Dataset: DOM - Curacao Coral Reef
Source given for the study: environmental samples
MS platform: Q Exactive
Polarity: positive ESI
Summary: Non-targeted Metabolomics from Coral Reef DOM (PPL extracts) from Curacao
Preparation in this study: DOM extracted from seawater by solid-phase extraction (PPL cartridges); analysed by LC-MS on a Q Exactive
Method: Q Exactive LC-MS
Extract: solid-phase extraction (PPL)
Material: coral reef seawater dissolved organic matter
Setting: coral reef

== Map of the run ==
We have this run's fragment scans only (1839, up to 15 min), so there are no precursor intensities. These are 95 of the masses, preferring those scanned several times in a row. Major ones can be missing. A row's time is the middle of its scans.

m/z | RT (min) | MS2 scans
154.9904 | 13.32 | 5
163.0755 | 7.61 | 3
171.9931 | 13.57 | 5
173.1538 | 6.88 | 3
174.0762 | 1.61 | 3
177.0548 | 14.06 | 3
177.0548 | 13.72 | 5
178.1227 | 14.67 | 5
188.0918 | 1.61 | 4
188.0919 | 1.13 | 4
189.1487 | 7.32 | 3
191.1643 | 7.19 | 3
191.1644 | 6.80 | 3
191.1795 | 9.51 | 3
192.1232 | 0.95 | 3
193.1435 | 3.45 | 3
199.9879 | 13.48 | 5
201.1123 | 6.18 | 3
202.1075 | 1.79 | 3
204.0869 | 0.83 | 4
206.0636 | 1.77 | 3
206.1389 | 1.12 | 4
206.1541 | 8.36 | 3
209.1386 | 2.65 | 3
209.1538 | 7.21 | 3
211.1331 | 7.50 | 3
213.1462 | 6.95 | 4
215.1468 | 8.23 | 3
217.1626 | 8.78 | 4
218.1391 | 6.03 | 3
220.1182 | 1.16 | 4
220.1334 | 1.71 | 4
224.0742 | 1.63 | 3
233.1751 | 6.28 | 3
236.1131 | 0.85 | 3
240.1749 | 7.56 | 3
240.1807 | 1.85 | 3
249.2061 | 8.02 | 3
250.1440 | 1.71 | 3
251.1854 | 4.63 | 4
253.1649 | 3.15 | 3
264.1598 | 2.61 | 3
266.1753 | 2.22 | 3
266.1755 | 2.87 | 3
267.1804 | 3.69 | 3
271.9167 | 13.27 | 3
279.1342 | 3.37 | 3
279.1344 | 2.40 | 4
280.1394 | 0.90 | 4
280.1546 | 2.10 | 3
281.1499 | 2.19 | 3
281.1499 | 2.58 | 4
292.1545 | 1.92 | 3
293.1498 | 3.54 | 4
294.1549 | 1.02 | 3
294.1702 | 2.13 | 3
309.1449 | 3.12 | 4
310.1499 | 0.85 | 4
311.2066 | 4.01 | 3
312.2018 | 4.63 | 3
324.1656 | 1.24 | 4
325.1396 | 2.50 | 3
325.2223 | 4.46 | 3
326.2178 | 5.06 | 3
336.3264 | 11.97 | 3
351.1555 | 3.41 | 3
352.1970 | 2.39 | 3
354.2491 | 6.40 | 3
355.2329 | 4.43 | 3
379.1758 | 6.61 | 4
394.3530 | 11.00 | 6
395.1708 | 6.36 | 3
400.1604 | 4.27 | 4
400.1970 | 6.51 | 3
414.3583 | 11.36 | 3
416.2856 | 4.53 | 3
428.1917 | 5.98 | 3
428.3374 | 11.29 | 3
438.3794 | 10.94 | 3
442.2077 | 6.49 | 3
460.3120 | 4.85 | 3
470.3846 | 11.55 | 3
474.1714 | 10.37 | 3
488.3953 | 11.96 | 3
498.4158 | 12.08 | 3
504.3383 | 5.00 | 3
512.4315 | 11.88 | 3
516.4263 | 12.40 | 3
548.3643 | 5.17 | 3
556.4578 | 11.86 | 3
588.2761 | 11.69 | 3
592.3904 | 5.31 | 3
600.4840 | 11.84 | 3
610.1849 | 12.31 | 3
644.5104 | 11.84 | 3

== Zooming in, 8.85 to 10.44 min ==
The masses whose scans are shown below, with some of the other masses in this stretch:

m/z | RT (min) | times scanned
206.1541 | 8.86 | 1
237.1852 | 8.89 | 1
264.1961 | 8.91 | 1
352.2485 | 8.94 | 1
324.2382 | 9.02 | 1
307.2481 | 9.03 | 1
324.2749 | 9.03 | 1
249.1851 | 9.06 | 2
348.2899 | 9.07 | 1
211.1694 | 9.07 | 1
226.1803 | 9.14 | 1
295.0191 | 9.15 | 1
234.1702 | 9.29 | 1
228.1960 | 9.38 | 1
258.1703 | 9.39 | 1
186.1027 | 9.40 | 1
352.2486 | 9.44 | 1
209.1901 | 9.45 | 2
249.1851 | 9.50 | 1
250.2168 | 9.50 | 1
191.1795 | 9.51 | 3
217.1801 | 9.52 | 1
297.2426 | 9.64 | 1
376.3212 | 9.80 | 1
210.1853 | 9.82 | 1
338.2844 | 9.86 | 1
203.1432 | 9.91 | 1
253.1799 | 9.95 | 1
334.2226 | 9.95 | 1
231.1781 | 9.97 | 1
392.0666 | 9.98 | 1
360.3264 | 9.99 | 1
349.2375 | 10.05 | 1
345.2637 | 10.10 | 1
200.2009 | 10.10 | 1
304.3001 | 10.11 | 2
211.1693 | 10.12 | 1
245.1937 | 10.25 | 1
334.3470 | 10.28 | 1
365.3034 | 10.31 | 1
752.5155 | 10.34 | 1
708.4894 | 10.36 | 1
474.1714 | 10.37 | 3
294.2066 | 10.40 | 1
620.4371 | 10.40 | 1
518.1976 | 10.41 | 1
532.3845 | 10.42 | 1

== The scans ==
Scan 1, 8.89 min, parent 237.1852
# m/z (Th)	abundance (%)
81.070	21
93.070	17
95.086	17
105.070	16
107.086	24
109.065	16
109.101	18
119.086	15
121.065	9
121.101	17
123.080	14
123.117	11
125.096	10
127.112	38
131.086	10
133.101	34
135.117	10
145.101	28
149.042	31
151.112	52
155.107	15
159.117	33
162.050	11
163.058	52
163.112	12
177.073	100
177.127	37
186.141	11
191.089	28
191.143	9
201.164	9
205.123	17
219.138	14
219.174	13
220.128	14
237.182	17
C15H25O2+; most likely C15H24O2 as [M+H]+. No structure assigned.
Peak assignments:
- 81.070 = C6H9+
- 93.070 = C7H9+
- 95.086 = C7H11+
- 105.070 = C8H9+
- 107.086 = C8H11+
- 109.065 = C7H9O+
- 109.101 = C8H13+
- 119.086 = C9H11+
- 121.065 = C8H9O+
- 121.101 = C9H13+
- 123.080 = C8H11O+
- 123.117 = C9H15+
- 125.096 = C8H13O+
- 127.112 = C8H15O+
- 133.101 = C10H13+
- 135.117 = C10H15+
- 151.112 = C10H15O+ (C5H10O lost)
- 155.107 = C9H15O2+ (C6H10 lost)
- 159.117 = C12H15+
- 163.112 = C11H15O+ (C4H10O lost)
- 177.127 = C12H17O+ (C3H8O lost)
- 186.141 = C14H18+•
- 191.143 = C13H19O+ (C2H6O lost)
- 201.164 = C15H21+ (2 H2O lost)
- 219.174 = C15H23O+ (H2O lost)
- 237.182 = precursor

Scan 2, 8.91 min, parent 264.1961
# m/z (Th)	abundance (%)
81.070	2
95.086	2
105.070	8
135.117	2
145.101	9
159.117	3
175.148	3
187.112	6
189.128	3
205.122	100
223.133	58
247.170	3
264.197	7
Composition C16H26NO2+; not identified further.
Peak assignments:
- 105.070 = C8H9+
- 145.101 = C11H13+
- 187.112 = C13H15O+
- 205.122 = C13H17O2+ (C3H9N lost)
- 264.197 = precursor

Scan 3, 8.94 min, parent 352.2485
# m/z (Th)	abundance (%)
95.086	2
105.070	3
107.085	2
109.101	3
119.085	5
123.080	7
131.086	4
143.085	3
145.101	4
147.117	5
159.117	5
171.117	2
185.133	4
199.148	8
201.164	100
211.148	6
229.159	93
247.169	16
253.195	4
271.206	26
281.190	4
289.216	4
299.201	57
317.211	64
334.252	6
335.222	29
C20H34NO4+; most likely C20H30O4 as [M+NH4]+. No structure assigned.
Peak assignments:
- 119.085 = C9H11+
- 123.080 = C8H11O+
- 147.117 = C11H15+
- 159.117 = C12H15+
- 185.133 = C14H17+
- 201.164 = C15H21+
- 247.169 = C16H23O2+
- 253.195 = C19H25+
- 271.206 = C19H27O+
- 281.190 = C20H25O+
- 299.201 = C20H27O2+ (2 H2O + NH3 lost)
- 317.211 = C20H29O3+ (H2O + NH3 lost)
- 335.222 = C20H31O4+ (NH3 lost)

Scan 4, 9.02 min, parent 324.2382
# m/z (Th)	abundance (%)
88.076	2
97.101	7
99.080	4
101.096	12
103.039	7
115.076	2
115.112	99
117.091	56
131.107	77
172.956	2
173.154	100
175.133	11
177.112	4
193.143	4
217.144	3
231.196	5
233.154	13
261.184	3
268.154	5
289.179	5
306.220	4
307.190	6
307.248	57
C15H34NO6+; most likely C15H30O6 as [M+NH4]+. No structure assigned.
Peak assignments:
- 97.101 = C7H13+
- 101.096 = C6H13O+
- 103.039 = C4H7O3+
- 115.112 = C7H15O+
- 117.091 = C6H13O2+
- 131.107 = C7H15O2+
- 173.154 = C10H21O2+
- 175.133 = C9H19O3+
- 231.196 = C13H27O3+ (C2H7NO3 lost)

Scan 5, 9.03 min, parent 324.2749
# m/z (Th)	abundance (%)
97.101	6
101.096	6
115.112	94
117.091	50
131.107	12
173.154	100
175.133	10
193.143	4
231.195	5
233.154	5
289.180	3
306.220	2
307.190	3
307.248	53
C16H38NO5+; most likely C16H34O5 as [M+NH4]+. No structure assigned. Class: Organooxygen compounds.
Peak assignments:
- 97.101 = C7H13+
- 101.096 = C6H13O+
- 115.112 = C7H15O+
- 117.091 = C6H13O2+
- 131.107 = C7H15O2+
- 173.154 = C10H21O2+
- 175.133 = C9H19O3+
- 231.195 = C13H27O3+
- 307.248 = C16H35O5+ (NH3 lost)
Chance of each structure for C16H34O5 [M+NH4]+:
- CCCCOCC(C)OCC(C)OCC(C)OCC(C)O 0.45
- 3-[3-[3-(3-butoxypropoxy)propoxy]propoxy]propan-1-ol, CCCCOCCCOCCCOCCCOCCCO 0.16
- 2-[2-[2-(2-butoxypropoxy)propoxy]propoxy]propan-1-ol, CCCCOC(C)COC(C)COC(C)COC(C)CO 0.04
- not listed 0.35

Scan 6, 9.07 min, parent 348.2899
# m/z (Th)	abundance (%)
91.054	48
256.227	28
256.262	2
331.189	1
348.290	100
C22H38NO2+; most likely C22H38NO2 as [M]+. No structure assigned.
Peak assignments:
- 91.054 = C7H7+
- 256.227 = C15H30NO2+ (C7H8 lost)
- 348.290 = precursor
Chance of each structure for C22H38NO2 [M]+:
- C[N+](C)(CCCCCCCCCCCCC(=O)O)Cc1ccccc1 (in silico) 0.19
- not listed 0.81

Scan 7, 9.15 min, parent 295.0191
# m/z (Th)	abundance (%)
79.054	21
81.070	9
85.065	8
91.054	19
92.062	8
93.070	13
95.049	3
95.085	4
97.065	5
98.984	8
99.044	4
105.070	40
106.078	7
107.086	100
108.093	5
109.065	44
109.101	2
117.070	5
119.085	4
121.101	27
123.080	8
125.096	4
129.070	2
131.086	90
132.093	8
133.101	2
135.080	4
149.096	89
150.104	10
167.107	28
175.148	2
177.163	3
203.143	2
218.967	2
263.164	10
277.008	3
Small ions: 93.070 C7H9+, 91.054 C7H7+, 85.065 C5H9O+, 81.070 C6H9+, 79.054 C6H7+. Commonly read as 91.054 (benzyl or tropylium), though other structures fit.

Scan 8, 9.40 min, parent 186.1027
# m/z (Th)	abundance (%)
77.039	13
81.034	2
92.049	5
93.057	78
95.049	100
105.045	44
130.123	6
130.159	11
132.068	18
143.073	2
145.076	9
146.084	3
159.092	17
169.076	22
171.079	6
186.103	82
C11H12N3+; most likely C11H11N3 as [M+H]+. No structure assigned.
Peak assignments:
- 77.039 = C6H5+
- 92.049 = C6H6N+ (C5H6N2 lost)
- 93.057 = C6H7N+•
- 105.045 = C6H5N2+ (C5H7N lost)
- 132.068 = C8H8N2+•
- 145.076 = C9H9N2+ (C2H3N lost)
- 159.092 = C10H11N2+ (HCN lost)
- 169.076 = C11H9N2+ (NH3 lost)
- 186.103 = precursor

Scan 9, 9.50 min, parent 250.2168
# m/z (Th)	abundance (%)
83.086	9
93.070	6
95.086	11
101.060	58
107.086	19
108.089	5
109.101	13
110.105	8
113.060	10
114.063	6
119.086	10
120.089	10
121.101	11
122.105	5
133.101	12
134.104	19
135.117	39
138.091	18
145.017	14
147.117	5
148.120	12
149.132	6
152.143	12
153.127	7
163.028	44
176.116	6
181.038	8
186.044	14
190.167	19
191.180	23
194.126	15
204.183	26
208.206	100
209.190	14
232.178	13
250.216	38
Tentative composition C16H28NO+.
Peak assignments:
- 83.086 = C6H11+
- 93.070 = C7H9+
- 95.086 = C7H11+
- 107.086 = C8H11+
- 109.101 = C8H13+
- 119.086 = C9H11+
- 121.101 = C9H13+
- 133.101 = C10H13+
- 135.117 = C10H15+
- 138.091 = C8H12NO+
- 147.117 = C11H15+
- 149.132 = C11H17+
- 152.143 = C10H18N+ (C6H10O lost)
- 153.127 = C10H17O+ (C6H11N lost)
- 191.180 = C14H23+ (C2H5NO lost)
- 208.206 = C14H26N+ (C2H2O lost)
- 209.190 = C14H25O+ (C2H3N lost)
- 250.216 = precursor
Chance of each structure for C16H27NO [M+H]+:
- theonellin formamide, CC(=CC=CC(C)C)C1CCC(C)(NC=O)CC1 0.09
- C=C(C)C1CCCC2(C)CCCC(C)(NC=O)C12 0.07
- 1-formamido-abeo-pupukeanane, CC(C)C1CC2(C)C3CCC(C)(NC=O)C2CC13 0.06
- not listed 0.78

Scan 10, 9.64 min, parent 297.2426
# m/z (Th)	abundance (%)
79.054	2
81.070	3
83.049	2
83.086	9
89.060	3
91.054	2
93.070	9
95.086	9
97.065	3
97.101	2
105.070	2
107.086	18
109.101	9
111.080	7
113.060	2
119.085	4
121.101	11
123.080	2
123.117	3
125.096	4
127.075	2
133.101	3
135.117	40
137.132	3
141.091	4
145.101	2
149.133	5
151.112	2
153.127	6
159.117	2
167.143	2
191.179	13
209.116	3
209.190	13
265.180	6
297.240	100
Ranked ion formulas (unconfirmed): C18H33O3+, score 0.88. Assuming C18H33O3+: assigned ions: 209.190 C14H25O+, 191.179 C14H23+, 167.143 C11H19O+, 159.117 C12H15+, 153.127 C10H17O+, 151.112 C10H15O+, 149.133 C11H17+, 145.101 C11H13+, 141.091 C8H13O2+, 137.132 C10H17+, 135.117 C10H15+, 133.101 C10H13+, 125.096 C8H13O+, 123.117 C9H15+, 123.080 C8H11O+, 121.101 C9H13+, 119.085 C9H11+, 111.080 C7H11O+, 109.101 C8H13+, 107.086 C8H11+, 105.070 C8H9+, 97.101 C7H13+, 97.065 C6H9O+, 95.086 C7H11+, 93.070 C7H9+, 91.054 C7H7+, 83.086 C6H11+, 81.070 C6H9+, 79.054 C6H7+.

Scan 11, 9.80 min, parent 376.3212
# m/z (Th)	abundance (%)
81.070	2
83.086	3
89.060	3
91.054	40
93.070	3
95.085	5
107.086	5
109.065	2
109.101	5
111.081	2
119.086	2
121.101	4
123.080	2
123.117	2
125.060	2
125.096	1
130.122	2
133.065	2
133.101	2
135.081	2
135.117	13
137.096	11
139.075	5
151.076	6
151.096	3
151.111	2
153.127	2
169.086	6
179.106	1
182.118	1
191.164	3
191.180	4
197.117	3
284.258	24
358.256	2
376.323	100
C24H42NO2+; most likely C24H42NO2 as [M]+. No structure assigned.
Peak assignments:
- 81.070 = C6H9+
- 83.086 = C6H11+
- 91.054 = C7H7+
- 93.070 = C7H9+
- 95.085 = C7H11+
- 107.086 = C8H11+
- 109.065 = C7H9O+
- 109.101 = C8H13+
- 111.081 = C7H11O+
- 119.086 = C9H11+
- 121.101 = C9H13+
- 123.080 = C8H11O+
- 123.117 = C9H15+
- 130.122 = C7H16NO+
- 133.101 = C10H13+
- 135.081 = C9H11O+
- 135.117 = C10H15+
- 137.096 = C9H13O+
- 139.075 = C8H11O2+
- 151.076 = C9H11O2+
- 151.111 = C10H15O+
- 153.127 = C10H17O+
- 191.180 = C14H23+
- 284.258 = C17H34NO2+ (C7H8 lost)
- 376.323 = precursor

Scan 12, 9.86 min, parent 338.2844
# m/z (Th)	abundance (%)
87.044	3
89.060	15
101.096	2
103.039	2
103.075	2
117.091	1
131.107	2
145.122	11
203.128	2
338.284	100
Small ions: 131.107 C7H15O2+, 103.075 C5H11O2+, 103.039 C4H7O3+, 101.096 C6H13O+, 89.060 C4H9O2+, 87.044 C4H7O2+. Commonly read as 89.060 (polyethylene glycol unit), though other structures fit.

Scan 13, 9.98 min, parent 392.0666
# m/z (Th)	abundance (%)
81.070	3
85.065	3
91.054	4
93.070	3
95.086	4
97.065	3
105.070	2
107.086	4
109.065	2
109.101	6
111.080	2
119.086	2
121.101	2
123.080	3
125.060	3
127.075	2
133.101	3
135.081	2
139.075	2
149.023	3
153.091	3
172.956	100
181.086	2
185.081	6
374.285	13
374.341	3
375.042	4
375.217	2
Ranked ion formulas (unconfirmed): C14H20NO8P2+, score 0.67; C15H20ClNO7P+, score 0.09. Assuming C14H20NO8P2+: peaks explained: 185.081 C9H13O4+, 172.956 C5H3O3P2+, 109.101 C8H13+.

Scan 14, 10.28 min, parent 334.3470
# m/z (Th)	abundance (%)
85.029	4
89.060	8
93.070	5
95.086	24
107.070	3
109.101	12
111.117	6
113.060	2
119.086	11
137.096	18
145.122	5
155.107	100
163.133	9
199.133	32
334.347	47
Composition C23H44N+; not identified further. A better scan would help confirm this. Much of the strong signal is not assigned to this ion.

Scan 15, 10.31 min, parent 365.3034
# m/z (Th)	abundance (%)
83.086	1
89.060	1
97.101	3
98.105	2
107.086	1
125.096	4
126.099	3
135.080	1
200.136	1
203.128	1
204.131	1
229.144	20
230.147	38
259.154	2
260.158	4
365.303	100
Small ions: 125.096 C8H13O+, 97.101 C7H13+.

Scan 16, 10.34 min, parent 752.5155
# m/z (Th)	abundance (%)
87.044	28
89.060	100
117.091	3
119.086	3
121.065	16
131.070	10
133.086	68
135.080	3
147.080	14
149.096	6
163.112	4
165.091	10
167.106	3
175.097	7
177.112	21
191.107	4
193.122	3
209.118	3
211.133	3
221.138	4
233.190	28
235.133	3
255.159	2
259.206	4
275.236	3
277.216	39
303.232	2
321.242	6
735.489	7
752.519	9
Tentatively CC(C)(C)CC(C)(C)c1ccc(OCCOCCOCCOCCOCCOCCOCCOCCOCCOCCOCCOCCO)cc1 (C38H70O13, [M+NH4]+). Class: Benzene and substituted derivatives.
Peak assignments:
- 87.044 = C4H7O2+
- 89.060 = C4H9O2+
- 121.065 = C8H9O+
- 131.070 = C6H11O3+
- 133.086 = C6H13O3+
- 147.080 = C10H11O+
- 149.096 = C10H13O+
- 163.112 = C11H15O+
- 165.091 = C10H13O2+
- 175.097 = C8H15O4+
- 177.112 = C8H17O4+
- 233.190 = C16H25O+
- 259.206 = C18H27O+
- 277.216 = C18H29O2+
- 321.242 = C20H33O3+
- 735.489 = C38H71O13+ (NH3 lost)
- 752.519 = precursor
Chance of each structure for C38H70O13 [M+NH4]+:
- CC(C)(C)CC(C)(C)c1ccc(OCCOCCOCCOCCOCCOCCOCCOCCOCCOCCOCCOCCO)cc1 0.59
- CCCCCCCCc1ccc(OCCOCCOCCOCCOCCOCCOCCOCCOCCOCCOCCOCCO)cc1 0.08
- not listed 0.33

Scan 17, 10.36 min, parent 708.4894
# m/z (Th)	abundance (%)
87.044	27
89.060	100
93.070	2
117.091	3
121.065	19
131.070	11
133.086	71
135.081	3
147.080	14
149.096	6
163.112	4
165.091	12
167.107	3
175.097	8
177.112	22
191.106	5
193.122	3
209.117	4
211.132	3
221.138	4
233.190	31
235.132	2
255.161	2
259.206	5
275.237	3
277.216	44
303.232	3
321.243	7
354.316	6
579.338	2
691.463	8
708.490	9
Tentatively Octoxynol-11, CC(C)(C)CC(C)(C)c1ccc(OCCOCCOCCOCCOCCOCCOCCOCCOCCOCCOCCO)cc1 (C36H66O12, [M+NH4]+).
Peak assignments:
- 87.044 = C4H7O2+
- 89.060 = C4H9O2+
- 121.065 = C8H9O+
- 131.070 = C6H11O3+
- 133.086 = C6H13O3+
- 147.080 = C10H11O+
- 149.096 = C10H13O+
- 165.091 = C10H13O2+
- 175.097 = C8H15O4+
- 177.112 = C8H17O4+
- 191.106 = C12H15O2+
- 209.117 = C12H17O3+
- 221.138 = C10H21O5+
- 233.190 = C16H25O+
- 259.206 = C18H27O+
- 277.216 = C18H29O2+
- 321.243 = C20H33O3+
- 354.316 = C25H40N+
- 691.463 = C36H67O12+ (NH3 lost)
- 708.490 = precursor
Chance of each structure for C36H66O12 [M+NH4]+:
- Octoxynol-11, CC(C)(C)CC(C)(C)c1ccc(OCCOCCOCCOCCOCCOCCOCCOCCOCCOCCOCCO)cc1 0.58
- CCCCCCCCc1ccc(OCCOCCOCCOCCOCCOCCOCCOCCOCCOCCOCCO)cc1 0.08
- not listed 0.34

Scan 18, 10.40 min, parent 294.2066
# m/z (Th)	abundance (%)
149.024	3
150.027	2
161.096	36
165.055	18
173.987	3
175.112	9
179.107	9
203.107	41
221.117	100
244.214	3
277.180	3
Composition C17H28NO3+; not identified further. Class: Benzene and substituted derivatives.
Peak assignments:
- 161.096 = C11H13O+
- 165.055 = C9H9O3+
- 175.112 = C12H15O+
- 179.107 = C11H15O2+
- 221.117 = C13H17O3+ (C4H11N lost)

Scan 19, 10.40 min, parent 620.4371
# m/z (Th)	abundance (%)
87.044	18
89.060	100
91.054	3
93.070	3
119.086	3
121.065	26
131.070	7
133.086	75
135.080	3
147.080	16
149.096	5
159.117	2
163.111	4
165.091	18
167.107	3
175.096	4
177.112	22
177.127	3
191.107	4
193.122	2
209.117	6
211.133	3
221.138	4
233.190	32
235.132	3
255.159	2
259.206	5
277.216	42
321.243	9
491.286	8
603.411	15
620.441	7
Level 3: related to the [M+NH4]+ ion of Nonoxynol-9, CCCCCCCCCc1ccc(OCCOCCOCCOCCOCCOCCOCCOCCOCCO)cc1, with -CH2 (-14.0157 Da). 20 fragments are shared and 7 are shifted. Likely C32H58O10, observed as [M+NH4]+. Probably one CH2 fewer (demethylated form or lower homolog); the site is not known. Treat the relationship as a lead only.
Peak assignments:
- 87.044 = C4H7O2+
- 89.060 = C4H9O2+
- 91.054 = C7H7+
- 93.070 = C7H9+
- 119.086 = C9H11+
- 121.065 = C8H9O+
- 131.070 = C6H11O3+
- 133.086 = C6H13O3+
- 135.080 = C9H11O+
- 147.080 = C10H11O+
- 149.096 = C10H13O+
- 163.111 = C11H15O+
- 165.091 = C10H13O2+
- 175.096 = C8H15O4+
- 177.112 = C8H17O4+
- 191.107 = C12H15O2+
- 193.122 = C12H17O2+
- 209.117 = C12H17O3+
- 211.133 = C12H19O3+
- 221.138 = C10H21O5+
- 233.190 = C16H25O+
- 259.206 = C18H27O+
- 277.216 = C18H29O2+
- 321.243 = C20H33O3+
- 491.286 = C24H43O10+
- 603.411 = C32H59O10+ (NH3 lost)
- 620.441 = precursor

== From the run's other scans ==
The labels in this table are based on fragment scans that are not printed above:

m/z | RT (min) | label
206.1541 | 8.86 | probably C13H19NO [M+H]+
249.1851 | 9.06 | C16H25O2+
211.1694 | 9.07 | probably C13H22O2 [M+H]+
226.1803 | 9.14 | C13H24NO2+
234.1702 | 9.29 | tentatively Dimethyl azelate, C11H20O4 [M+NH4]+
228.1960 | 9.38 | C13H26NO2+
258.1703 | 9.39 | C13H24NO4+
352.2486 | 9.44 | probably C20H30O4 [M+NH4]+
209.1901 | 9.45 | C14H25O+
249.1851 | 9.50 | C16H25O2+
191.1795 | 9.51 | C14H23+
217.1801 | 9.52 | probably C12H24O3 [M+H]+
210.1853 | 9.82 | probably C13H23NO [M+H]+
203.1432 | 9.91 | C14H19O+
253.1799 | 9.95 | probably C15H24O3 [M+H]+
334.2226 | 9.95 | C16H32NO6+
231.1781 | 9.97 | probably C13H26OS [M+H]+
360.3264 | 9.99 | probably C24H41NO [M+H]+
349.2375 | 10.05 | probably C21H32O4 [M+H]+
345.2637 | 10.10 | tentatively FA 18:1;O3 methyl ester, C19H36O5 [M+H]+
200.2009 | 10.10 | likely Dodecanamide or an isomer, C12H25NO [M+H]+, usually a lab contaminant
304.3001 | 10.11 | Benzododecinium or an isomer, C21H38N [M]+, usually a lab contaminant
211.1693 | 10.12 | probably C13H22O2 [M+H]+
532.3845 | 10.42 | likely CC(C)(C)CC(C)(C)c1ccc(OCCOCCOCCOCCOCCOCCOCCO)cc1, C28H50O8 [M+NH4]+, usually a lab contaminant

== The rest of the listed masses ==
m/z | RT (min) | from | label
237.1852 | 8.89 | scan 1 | probably C15H24O2 [M+H]+
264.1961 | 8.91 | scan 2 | C16H26NO2+
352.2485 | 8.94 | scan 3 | probably C20H30O4 [M+NH4]+
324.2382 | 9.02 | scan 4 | probably C15H30O6 [M+NH4]+
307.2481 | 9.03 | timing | probably [M+H]+ of the molecule that gives 324.2749 (C16H34O5)
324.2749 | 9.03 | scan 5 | probably C16H34O5 [M+NH4]+
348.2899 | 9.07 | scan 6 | probably C22H38NO2 [M]+
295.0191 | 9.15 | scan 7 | unknown
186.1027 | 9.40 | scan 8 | probably C11H11N3 [M+H]+
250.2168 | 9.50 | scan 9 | tentatively C16H28NO+
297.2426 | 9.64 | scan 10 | unknown
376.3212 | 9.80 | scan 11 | probably C24H42NO2 [M]+
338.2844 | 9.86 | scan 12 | unknown
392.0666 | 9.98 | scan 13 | unknown
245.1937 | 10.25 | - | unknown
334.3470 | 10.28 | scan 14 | probably C23H44N+ (the spectrum may be mixed)
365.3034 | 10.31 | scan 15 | unknown
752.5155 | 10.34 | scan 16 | tentatively CC(C)(C)CC(C)(C)c1ccc(OCCOCCOCCOCCOCCOCCOCCOCCOCCOCCOCCOCCO)cc1, C38H70O13 [M+NH4]+, usually a lab contaminant
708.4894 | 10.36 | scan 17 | tentatively Octoxynol-11, C36H66O12 [M+NH4]+, usually a lab contaminant
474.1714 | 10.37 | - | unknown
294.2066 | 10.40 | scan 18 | C17H28NO3+
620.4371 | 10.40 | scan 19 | probably C32H58O10 [M+NH4]+, in a PEG-type series, so probably a contaminant
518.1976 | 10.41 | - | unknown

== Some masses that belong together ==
- At 9.03 min, 2 masses probably come from one molecule, C16H34O5: 324.2749 [M+NH4]+ and 307.2481 [M+H]+.